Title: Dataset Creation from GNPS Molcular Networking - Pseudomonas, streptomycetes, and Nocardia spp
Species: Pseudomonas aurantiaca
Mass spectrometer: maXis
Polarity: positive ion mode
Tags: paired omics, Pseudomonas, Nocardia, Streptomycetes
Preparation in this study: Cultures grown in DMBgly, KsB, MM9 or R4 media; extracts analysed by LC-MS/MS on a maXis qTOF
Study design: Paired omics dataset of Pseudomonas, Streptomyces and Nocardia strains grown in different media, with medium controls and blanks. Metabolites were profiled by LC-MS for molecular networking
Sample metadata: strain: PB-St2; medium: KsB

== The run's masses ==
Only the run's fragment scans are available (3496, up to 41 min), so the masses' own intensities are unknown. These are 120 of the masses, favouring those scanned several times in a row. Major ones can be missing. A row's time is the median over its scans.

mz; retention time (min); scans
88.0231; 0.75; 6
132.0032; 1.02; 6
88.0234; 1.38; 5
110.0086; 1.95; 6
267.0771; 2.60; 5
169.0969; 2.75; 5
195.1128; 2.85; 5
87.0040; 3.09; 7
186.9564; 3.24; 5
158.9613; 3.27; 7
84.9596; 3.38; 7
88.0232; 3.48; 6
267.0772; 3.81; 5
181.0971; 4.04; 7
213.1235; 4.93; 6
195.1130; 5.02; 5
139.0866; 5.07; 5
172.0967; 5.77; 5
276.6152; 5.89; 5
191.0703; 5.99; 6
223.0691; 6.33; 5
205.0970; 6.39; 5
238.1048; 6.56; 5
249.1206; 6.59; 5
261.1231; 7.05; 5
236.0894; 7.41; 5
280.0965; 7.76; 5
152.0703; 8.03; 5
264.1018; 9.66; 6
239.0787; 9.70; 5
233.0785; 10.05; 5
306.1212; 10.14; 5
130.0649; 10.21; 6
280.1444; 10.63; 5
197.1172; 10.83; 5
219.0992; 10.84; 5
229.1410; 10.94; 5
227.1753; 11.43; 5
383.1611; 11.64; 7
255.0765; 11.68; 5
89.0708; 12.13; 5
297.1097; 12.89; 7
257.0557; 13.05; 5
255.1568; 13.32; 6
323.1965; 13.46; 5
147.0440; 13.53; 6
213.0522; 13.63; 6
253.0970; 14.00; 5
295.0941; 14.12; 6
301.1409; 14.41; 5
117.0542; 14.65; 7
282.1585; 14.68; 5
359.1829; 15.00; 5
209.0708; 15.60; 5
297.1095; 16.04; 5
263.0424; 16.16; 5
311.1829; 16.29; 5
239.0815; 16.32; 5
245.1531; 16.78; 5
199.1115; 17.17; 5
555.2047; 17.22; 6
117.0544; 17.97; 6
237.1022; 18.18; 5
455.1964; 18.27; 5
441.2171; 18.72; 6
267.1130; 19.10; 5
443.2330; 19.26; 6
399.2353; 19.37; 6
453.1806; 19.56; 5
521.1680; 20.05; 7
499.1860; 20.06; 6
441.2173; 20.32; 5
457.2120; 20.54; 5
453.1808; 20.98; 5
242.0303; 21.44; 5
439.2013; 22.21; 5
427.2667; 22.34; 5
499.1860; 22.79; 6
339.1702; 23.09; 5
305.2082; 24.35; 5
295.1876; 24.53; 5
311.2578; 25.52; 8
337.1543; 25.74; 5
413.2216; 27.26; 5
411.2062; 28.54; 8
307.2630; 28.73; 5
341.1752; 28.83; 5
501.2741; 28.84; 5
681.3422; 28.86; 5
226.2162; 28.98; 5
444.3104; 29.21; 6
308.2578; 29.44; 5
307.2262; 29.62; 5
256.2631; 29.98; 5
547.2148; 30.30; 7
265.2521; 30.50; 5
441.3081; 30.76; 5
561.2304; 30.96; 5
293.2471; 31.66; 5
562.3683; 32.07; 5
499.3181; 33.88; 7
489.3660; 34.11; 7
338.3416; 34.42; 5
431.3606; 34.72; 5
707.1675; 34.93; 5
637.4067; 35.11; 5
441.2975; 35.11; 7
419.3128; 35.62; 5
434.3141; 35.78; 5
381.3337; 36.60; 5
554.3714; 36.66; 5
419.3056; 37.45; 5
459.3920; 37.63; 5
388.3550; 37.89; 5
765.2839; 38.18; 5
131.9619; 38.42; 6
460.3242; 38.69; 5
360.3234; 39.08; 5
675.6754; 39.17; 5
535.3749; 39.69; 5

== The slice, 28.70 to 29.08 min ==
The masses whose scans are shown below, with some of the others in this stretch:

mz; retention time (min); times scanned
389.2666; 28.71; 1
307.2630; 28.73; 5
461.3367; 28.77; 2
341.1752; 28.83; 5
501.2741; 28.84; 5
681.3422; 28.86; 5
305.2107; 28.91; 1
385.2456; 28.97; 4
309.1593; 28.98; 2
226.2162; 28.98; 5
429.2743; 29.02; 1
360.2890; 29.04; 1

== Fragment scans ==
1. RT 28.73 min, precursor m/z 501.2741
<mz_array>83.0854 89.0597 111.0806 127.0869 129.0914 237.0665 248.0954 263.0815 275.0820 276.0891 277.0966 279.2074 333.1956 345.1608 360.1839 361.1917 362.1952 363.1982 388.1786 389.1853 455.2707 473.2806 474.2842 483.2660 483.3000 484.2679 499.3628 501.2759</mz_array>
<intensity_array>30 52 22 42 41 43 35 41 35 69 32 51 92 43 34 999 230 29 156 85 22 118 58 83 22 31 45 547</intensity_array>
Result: Ion formula probably C31H37N2O4+. Estimated probability 0.63.
Assigned peaks:
501.2759 = C31H37N2O4+ precursor
483.2660 = C31H35N2O3+ loss of H2O
473.2806 = C30H37N2O3+ loss of CO
389.1853 = C24H25N2O3+
388.1786 = C24H24N2O3+•
361.1917 = C23H25N2O2+
345.1608 = C22H21N2O2+
333.1956 = C22H25N2O+
279.2074 = C16H27N2O2+
263.0815 = C16H11N2O2+
237.0665 = C14H9N2O2+
129.0914 = C7H13O2+
127.0869 = C6H11N2O+

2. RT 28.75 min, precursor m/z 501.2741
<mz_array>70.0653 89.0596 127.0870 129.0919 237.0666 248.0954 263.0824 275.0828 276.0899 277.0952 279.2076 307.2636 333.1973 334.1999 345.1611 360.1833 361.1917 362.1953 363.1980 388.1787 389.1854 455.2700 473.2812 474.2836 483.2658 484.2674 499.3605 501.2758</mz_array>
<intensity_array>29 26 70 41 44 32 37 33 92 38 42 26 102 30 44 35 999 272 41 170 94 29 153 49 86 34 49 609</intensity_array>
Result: Ion formula probably C31H37N2O4+. Estimated probability 0.63.
Assigned peaks:
501.2758 = C31H37N2O4+ precursor
483.2658 = C31H35N2O3+ loss of H2O
473.2812 = C30H37N2O3+ loss of CO
389.1854 = C24H25N2O3+
388.1787 = C24H24N2O3+•
361.1917 = C23H25N2O2+
345.1611 = C22H21N2O2+
333.1973 = C22H25N2O+
279.2076 = C16H27N2O2+
237.0666 = C14H9N2O2+
129.0919 = C7H13O2+
127.0870 = C6H11N2O+

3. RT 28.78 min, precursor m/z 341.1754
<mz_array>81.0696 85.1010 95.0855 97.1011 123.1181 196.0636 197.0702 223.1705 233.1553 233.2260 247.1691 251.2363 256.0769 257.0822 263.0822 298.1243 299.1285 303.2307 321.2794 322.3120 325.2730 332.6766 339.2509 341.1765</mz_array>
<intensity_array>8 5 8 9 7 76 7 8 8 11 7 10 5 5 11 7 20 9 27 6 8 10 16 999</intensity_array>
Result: Neutral losses: C3H6 to 299.1285. By mass alone: 97.1011 C7H13+, 95.0855 C7H11+, 85.1010 C6H13+, 81.0696 C6H9+.

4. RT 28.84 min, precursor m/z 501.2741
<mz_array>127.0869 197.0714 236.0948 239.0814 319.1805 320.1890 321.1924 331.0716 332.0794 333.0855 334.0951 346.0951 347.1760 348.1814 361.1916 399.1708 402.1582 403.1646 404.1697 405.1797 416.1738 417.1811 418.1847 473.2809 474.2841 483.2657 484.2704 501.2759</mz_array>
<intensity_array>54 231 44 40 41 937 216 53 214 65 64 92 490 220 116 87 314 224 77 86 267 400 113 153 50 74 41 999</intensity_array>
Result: C31H37N2O4+; most likely C31H36N2O4 as [M+H]+. No structure assigned. Estimated probability 0.77.
Assigned peaks:
501.2759 = C31H37N2O4+ precursor
483.2657 = C31H35N2O3+ loss of H2O
473.2809 = C30H37N2O3+ loss of CO
417.1811 = C25H25N2O4+ loss of C6H12
416.1738 = C25H24N2O4+•
403.1646 = C24H23N2O4+ loss of C7H14
402.1582 = C24H22N2O4+•
399.1708 = C25H23N2O3+
361.1916 = C23H25N2O2+
347.1760 = C22H23N2O2+
332.0794 = C19H12N2O4+•
331.0716 = C19H11N2O4+
320.1890 = C21H24N2O+•
319.1805 = C21H23N2O+
239.0814 = C14H11N2O2+
197.0714 = C12H9N2O+
127.0869 = C6H11N2O+

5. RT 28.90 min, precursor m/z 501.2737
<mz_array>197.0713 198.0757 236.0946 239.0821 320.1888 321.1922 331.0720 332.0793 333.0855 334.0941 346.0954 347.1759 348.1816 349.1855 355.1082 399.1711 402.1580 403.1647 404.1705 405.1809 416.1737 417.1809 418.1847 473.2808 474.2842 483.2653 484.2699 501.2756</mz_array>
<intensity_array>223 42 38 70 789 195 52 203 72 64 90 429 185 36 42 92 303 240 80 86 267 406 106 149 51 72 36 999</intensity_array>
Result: C31H37N2O4+; most likely C31H36N2O4 as [M+H]+. No structure assigned. Estimated probability 0.77.
Assigned peaks:
501.2756 = C31H37N2O4+ precursor
483.2653 = C31H35N2O3+ loss of H2O
473.2808 = C30H37N2O3+ loss of CO
417.1809 = C25H25N2O4+ loss of C6H12
416.1737 = C25H24N2O4+•
405.1809 = C24H25N2O4+ loss of C7H12
403.1647 = C24H23N2O4+ loss of C7H14
402.1580 = C24H22N2O4+•
399.1711 = C25H23N2O3+
347.1759 = C22H23N2O2+
346.0954 = C20H14N2O4+•
332.0793 = C19H12N2O4+•
331.0720 = C19H11N2O4+
320.1888 = C21H24N2O+•
239.0821 = C14H11N2O2+
197.0713 = C12H9N2O+

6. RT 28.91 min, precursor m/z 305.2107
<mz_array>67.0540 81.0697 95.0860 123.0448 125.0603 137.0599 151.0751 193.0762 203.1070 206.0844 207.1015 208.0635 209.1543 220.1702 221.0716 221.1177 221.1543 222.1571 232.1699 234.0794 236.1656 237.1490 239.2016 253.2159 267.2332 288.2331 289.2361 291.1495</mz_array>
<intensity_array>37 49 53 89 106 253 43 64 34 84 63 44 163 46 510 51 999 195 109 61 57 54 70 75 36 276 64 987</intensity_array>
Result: Ion formula C19H29O3+; adduct and structure open. Much of the strong signal is not assigned to this ion.

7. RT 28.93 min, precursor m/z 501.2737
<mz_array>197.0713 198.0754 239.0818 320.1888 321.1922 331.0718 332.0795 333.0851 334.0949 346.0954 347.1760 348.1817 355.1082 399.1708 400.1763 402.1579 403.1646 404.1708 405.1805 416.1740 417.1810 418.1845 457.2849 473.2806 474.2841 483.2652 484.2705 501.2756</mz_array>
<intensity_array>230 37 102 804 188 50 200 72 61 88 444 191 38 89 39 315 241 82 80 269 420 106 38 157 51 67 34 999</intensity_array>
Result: C31H37N2O4+; most likely C31H36N2O4 as [M+H]+. No structure assigned. Estimated probability 0.77.
Assigned peaks:
501.2756 = C31H37N2O4+ precursor
483.2652 = C31H35N2O3+ loss of H2O
473.2806 = C30H37N2O3+ loss of CO
457.2849 = C30H37N2O2+ loss of CO2
417.1810 = C25H25N2O4+ loss of C6H12
416.1740 = C25H24N2O4+•
405.1805 = C24H25N2O4+ loss of C7H12
403.1646 = C24H23N2O4+ loss of C7H14
402.1579 = C24H22N2O4+•
399.1708 = C25H23N2O3+
347.1760 = C22H23N2O2+
346.0954 = C20H14N2O4+•
332.0795 = C19H12N2O4+•
331.0718 = C19H11N2O4+
320.1888 = C21H24N2O+•
239.0818 = C14H11N2O2+
197.0713 = C12H9N2O+

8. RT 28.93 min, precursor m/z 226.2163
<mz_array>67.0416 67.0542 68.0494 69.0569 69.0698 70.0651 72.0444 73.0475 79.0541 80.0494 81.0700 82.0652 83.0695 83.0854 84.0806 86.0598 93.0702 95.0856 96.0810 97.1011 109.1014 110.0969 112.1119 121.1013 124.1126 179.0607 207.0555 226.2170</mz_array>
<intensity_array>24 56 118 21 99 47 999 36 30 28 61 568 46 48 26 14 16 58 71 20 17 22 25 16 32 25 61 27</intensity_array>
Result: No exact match. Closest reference: pentadec-2-enal oxime, CCCCCCCCCCCCC=CC=NO ([M+H]+ 240.2322), shifted by -14.0157 (-CH2). So [M+H]+ of C14H27NO. Probably one CH2 fewer (demethylated form or lower homolog); the site is not known. The link is tentative.
Assigned peaks:
226.2170 = C14H28NO+ precursor
124.1126 = C8H14N+
121.1013 = C9H13+
112.1119 = C7H14N+
110.0969 = C7H12N+
109.1014 = C8H13+
97.1011 = C7H13+
96.0810 = C6H10N+
95.0856 = C7H11+
84.0806 = C5H10N+
83.0854 = C6H11+
82.0652 = C5H8N+
81.0700 = C6H9+
79.0541 = C6H7+
72.0444 = C3H6NO+
70.0651 = C4H8N+
69.0698 = C5H9+
68.0494 = C4H6N+
67.0542 = C5H7+

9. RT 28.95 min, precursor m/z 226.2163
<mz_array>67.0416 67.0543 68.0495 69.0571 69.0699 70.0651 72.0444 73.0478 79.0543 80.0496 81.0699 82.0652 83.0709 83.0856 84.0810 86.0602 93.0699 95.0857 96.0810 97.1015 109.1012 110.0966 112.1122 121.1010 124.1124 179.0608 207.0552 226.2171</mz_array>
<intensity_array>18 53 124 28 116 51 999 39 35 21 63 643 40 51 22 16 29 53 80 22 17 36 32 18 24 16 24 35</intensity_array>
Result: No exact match. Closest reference: pentadec-2-enal oxime, CCCCCCCCCCCCC=CC=NO ([M+H]+ 240.2322), shifted by -14.0157 (-CH2). So [M+H]+ of C14H27NO. Most simply one CH2 fewer (demethylated form or lower homolog), position undetermined. The scaffold is a hypothesis.
Assigned peaks:
226.2171 = C14H28NO+ precursor
124.1124 = C8H14N+
121.1010 = C9H13+
112.1122 = C7H14N+
110.0966 = C7H12N+
109.1012 = C8H13+
97.1015 = C7H13+
96.0810 = C6H10N+
95.0857 = C7H11+
84.0810 = C5H10N+
83.0856 = C6H11+
82.0652 = C5H8N+
81.0699 = C6H9+
79.0543 = C6H7+
72.0444 = C3H6NO+
70.0651 = C4H8N+
69.0699 = C5H9+
68.0495 = C4H6N+
67.0543 = C5H7+

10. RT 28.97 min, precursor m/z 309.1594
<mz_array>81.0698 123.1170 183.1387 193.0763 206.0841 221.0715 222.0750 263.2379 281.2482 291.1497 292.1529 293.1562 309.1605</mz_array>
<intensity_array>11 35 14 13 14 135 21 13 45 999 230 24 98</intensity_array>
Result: C19H21N2O2+; most likely C19H20N2O2 as [M+H]+. No structure assigned. Estimated probability 0.91. Class: Diazanaphthalenes.
Assigned peaks:
309.1605 = C19H21N2O2+ precursor
291.1497 = C19H19N2O+ loss of H2O
221.0715 = C14H9N2O+ loss of C5H12O

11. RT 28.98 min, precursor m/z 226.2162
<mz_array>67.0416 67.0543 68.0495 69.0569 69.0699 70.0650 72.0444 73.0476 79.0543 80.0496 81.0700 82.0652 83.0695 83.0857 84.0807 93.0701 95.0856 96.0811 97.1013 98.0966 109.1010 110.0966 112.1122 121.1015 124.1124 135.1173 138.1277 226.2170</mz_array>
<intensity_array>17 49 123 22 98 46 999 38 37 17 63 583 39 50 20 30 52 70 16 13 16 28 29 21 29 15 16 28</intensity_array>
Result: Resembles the [M+H]+ spectrum of pentadec-2-enal oxime (CCCCCCCCCCCCC=CC=NO, m/z 240.2322); the precursor differs by -CH2. Formula C14H27NO, [M+H]+. Reads as one CH2 fewer (demethylated form or lower homolog). Treat the relationship as a lead only.
Assigned peaks:
226.2170 = C14H28NO+ precursor
138.1277 = C9H16N+ loss of C5H12O
124.1124 = C8H14N+
121.1015 = C9H13+
112.1122 = C7H14N+
110.0966 = C7H12N+
109.1010 = C8H13+
98.0966 = C6H12N+
97.1013 = C7H13+
96.0811 = C6H10N+
95.0856 = C7H11+
84.0807 = C5H10N+
83.0857 = C6H11+
82.0652 = C5H8N+
81.0700 = C6H9+
79.0543 = C6H7+
72.0444 = C3H6NO+
70.0650 = C4H8N+
69.0699 = C5H9+
68.0495 = C4H6N+
67.0543 = C5H7+

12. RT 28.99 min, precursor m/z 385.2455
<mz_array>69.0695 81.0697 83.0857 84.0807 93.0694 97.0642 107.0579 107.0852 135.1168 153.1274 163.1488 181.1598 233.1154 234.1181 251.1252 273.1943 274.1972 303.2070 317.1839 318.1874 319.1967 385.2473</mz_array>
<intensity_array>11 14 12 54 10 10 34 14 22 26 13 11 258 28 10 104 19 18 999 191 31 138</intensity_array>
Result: Neutral losses: C5H8 to 317.1839. By mass alone: 84.0807 C5H10N+.

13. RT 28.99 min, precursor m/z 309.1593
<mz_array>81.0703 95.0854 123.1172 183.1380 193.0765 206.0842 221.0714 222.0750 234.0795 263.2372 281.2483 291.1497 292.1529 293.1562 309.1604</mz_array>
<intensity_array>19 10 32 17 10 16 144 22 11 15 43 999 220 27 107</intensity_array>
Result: C19H21N2O2+; most likely C19H20N2O2 as [M+H]+. No structure assigned. Estimated probability 0.91. Class: Diazanaphthalenes.
Assigned peaks:
309.1604 = C19H21N2O2+ precursor
291.1497 = C19H19N2O+ loss of H2O
221.0714 = C14H9N2O+ loss of C5H12O

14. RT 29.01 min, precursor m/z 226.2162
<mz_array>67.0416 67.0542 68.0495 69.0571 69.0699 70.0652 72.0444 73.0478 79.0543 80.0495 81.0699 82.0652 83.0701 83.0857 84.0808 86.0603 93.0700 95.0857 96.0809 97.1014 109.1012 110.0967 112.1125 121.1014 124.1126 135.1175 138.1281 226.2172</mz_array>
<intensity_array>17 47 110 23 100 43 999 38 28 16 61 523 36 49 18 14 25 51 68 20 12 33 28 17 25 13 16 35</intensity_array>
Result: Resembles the [M+H]+ spectrum of pentadec-2-enal oxime (CCCCCCCCCCCCC=CC=NO, m/z 240.2322); the precursor differs by -CH2. So [M+H]+ of C14H27NO. Suggests one CH2 fewer (demethylated form or lower homolog). The link is tentative.
Assigned peaks:
226.2172 = C14H28NO+ precursor
138.1281 = C9H16N+ loss of C5H12O
124.1126 = C8H14N+
121.1014 = C9H13+
112.1125 = C7H14N+
110.0967 = C7H12N+
109.1012 = C8H13+
97.1014 = C7H13+
96.0809 = C6H10N+
95.0857 = C7H11+
84.0808 = C5H10N+
83.0857 = C6H11+
82.0652 = C5H8N+
81.0699 = C6H9+
79.0543 = C6H7+
72.0444 = C3H6NO+
70.0652 = C4H8N+
69.0699 = C5H9+
68.0495 = C4H6N+
67.0542 = C5H7+

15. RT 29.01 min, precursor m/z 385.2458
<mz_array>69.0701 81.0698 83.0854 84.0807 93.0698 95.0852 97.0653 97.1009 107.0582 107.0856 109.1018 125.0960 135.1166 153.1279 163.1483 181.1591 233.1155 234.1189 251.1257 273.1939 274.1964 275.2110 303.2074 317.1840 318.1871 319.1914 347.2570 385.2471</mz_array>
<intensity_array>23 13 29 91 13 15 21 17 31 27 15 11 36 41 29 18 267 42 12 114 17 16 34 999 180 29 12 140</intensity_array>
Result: Neutral losses: C5H8 to 317.1840. By mass alone: 84.0807 C5H10N+.

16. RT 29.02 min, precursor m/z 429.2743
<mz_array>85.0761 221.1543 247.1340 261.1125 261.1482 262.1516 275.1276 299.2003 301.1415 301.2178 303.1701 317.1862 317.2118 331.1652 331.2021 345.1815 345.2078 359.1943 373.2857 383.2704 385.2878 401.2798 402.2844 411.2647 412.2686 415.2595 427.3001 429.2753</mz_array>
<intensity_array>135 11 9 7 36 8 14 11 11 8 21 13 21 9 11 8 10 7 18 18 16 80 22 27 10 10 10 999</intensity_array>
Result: Ion formula C25H37N2O4+; adduct and structure open. Estimated probability 0.93.
Assigned peaks:
429.2753 = C25H37N2O4+ precursor
415.2595 = C24H35N2O4+ loss of CH2
411.2647 = C25H35N2O3+ loss of H2O
401.2798 = C24H37N2O3+ loss of CO
383.2704 = C24H35N2O2+ loss of CH2O2
373.2857 = C23H37N2O2+ loss of C2O2
345.2078 = C21H29O4+ loss of C4H8N2
345.1815 = C19H25N2O4+ loss of C6H12
331.2021 = C19H27N2O3+ loss of C6H10O
331.1652 = C18H23N2O4+ loss of C7H14
317.2118 = C20H29O3+
317.1862 = C18H25N2O3+
303.1701 = C17H23N2O3+
301.2178 = C20H29O2+
299.2003 = C20H27O2+
275.1276 = C16H19O4+
261.1482 = C16H21O3+
261.1125 = C15H17O4+
247.1340 = C15H19O3+
221.1543 = C14H21O2+
85.0761 = C4H9N2+

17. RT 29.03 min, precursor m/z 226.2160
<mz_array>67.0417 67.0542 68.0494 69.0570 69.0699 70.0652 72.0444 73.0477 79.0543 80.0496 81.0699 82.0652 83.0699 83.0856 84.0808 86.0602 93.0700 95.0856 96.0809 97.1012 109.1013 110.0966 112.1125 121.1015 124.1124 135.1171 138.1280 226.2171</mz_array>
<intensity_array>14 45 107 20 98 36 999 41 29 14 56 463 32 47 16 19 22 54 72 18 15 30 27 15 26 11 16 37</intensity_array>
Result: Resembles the [M+H]+ spectrum of pentadec-2-enal oxime (CCCCCCCCCCCCC=CC=NO, m/z 240.2322); the precursor differs by -CH2. Formula C14H27NO, [M+H]+. Most simply one CH2 fewer (demethylated form or lower homolog), position undetermined. The link is tentative.
Assigned peaks:
226.2171 = C14H28NO+ precursor
138.1280 = C9H16N+ loss of C5H12O
124.1124 = C8H14N+
121.1015 = C9H13+
112.1125 = C7H14N+
110.0966 = C7H12N+
109.1013 = C8H13+
97.1012 = C7H13+
96.0809 = C6H10N+
95.0856 = C7H11+
84.0808 = C5H10N+
83.0856 = C6H11+
82.0652 = C5H8N+
81.0699 = C6H9+
79.0543 = C6H7+
72.0444 = C3H6NO+
70.0652 = C4H8N+
69.0699 = C5H9+
68.0494 = C4H6N+
67.0542 = C5H7+

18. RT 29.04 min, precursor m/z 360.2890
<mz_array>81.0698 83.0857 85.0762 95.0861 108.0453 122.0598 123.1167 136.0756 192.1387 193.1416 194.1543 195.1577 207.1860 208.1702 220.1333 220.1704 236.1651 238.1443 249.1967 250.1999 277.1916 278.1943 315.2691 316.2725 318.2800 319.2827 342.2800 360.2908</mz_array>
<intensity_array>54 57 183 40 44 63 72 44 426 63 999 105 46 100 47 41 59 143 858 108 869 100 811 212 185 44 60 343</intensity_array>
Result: Ion formula probably C23H38NO2+.

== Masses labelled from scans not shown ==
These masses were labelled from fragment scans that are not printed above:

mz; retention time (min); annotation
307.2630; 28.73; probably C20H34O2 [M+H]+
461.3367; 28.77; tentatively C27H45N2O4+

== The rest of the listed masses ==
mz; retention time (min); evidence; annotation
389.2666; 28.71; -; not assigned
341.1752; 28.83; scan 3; not assigned
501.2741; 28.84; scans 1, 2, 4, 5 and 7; probably C31H36N2O4 [M+H]+
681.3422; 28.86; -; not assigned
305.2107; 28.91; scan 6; probably C19H29O3+ (the spectrum may be mixed)
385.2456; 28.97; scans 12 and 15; not assigned
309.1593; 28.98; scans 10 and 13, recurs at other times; probably C19H20N2O2 [M+H]+ (perhaps background, or a peak's tail)
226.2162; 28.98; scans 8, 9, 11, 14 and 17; probably C14H27NO [M+H]+
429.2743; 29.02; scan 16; C25H37N2O4+
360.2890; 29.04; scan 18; tentatively C23H38NO2+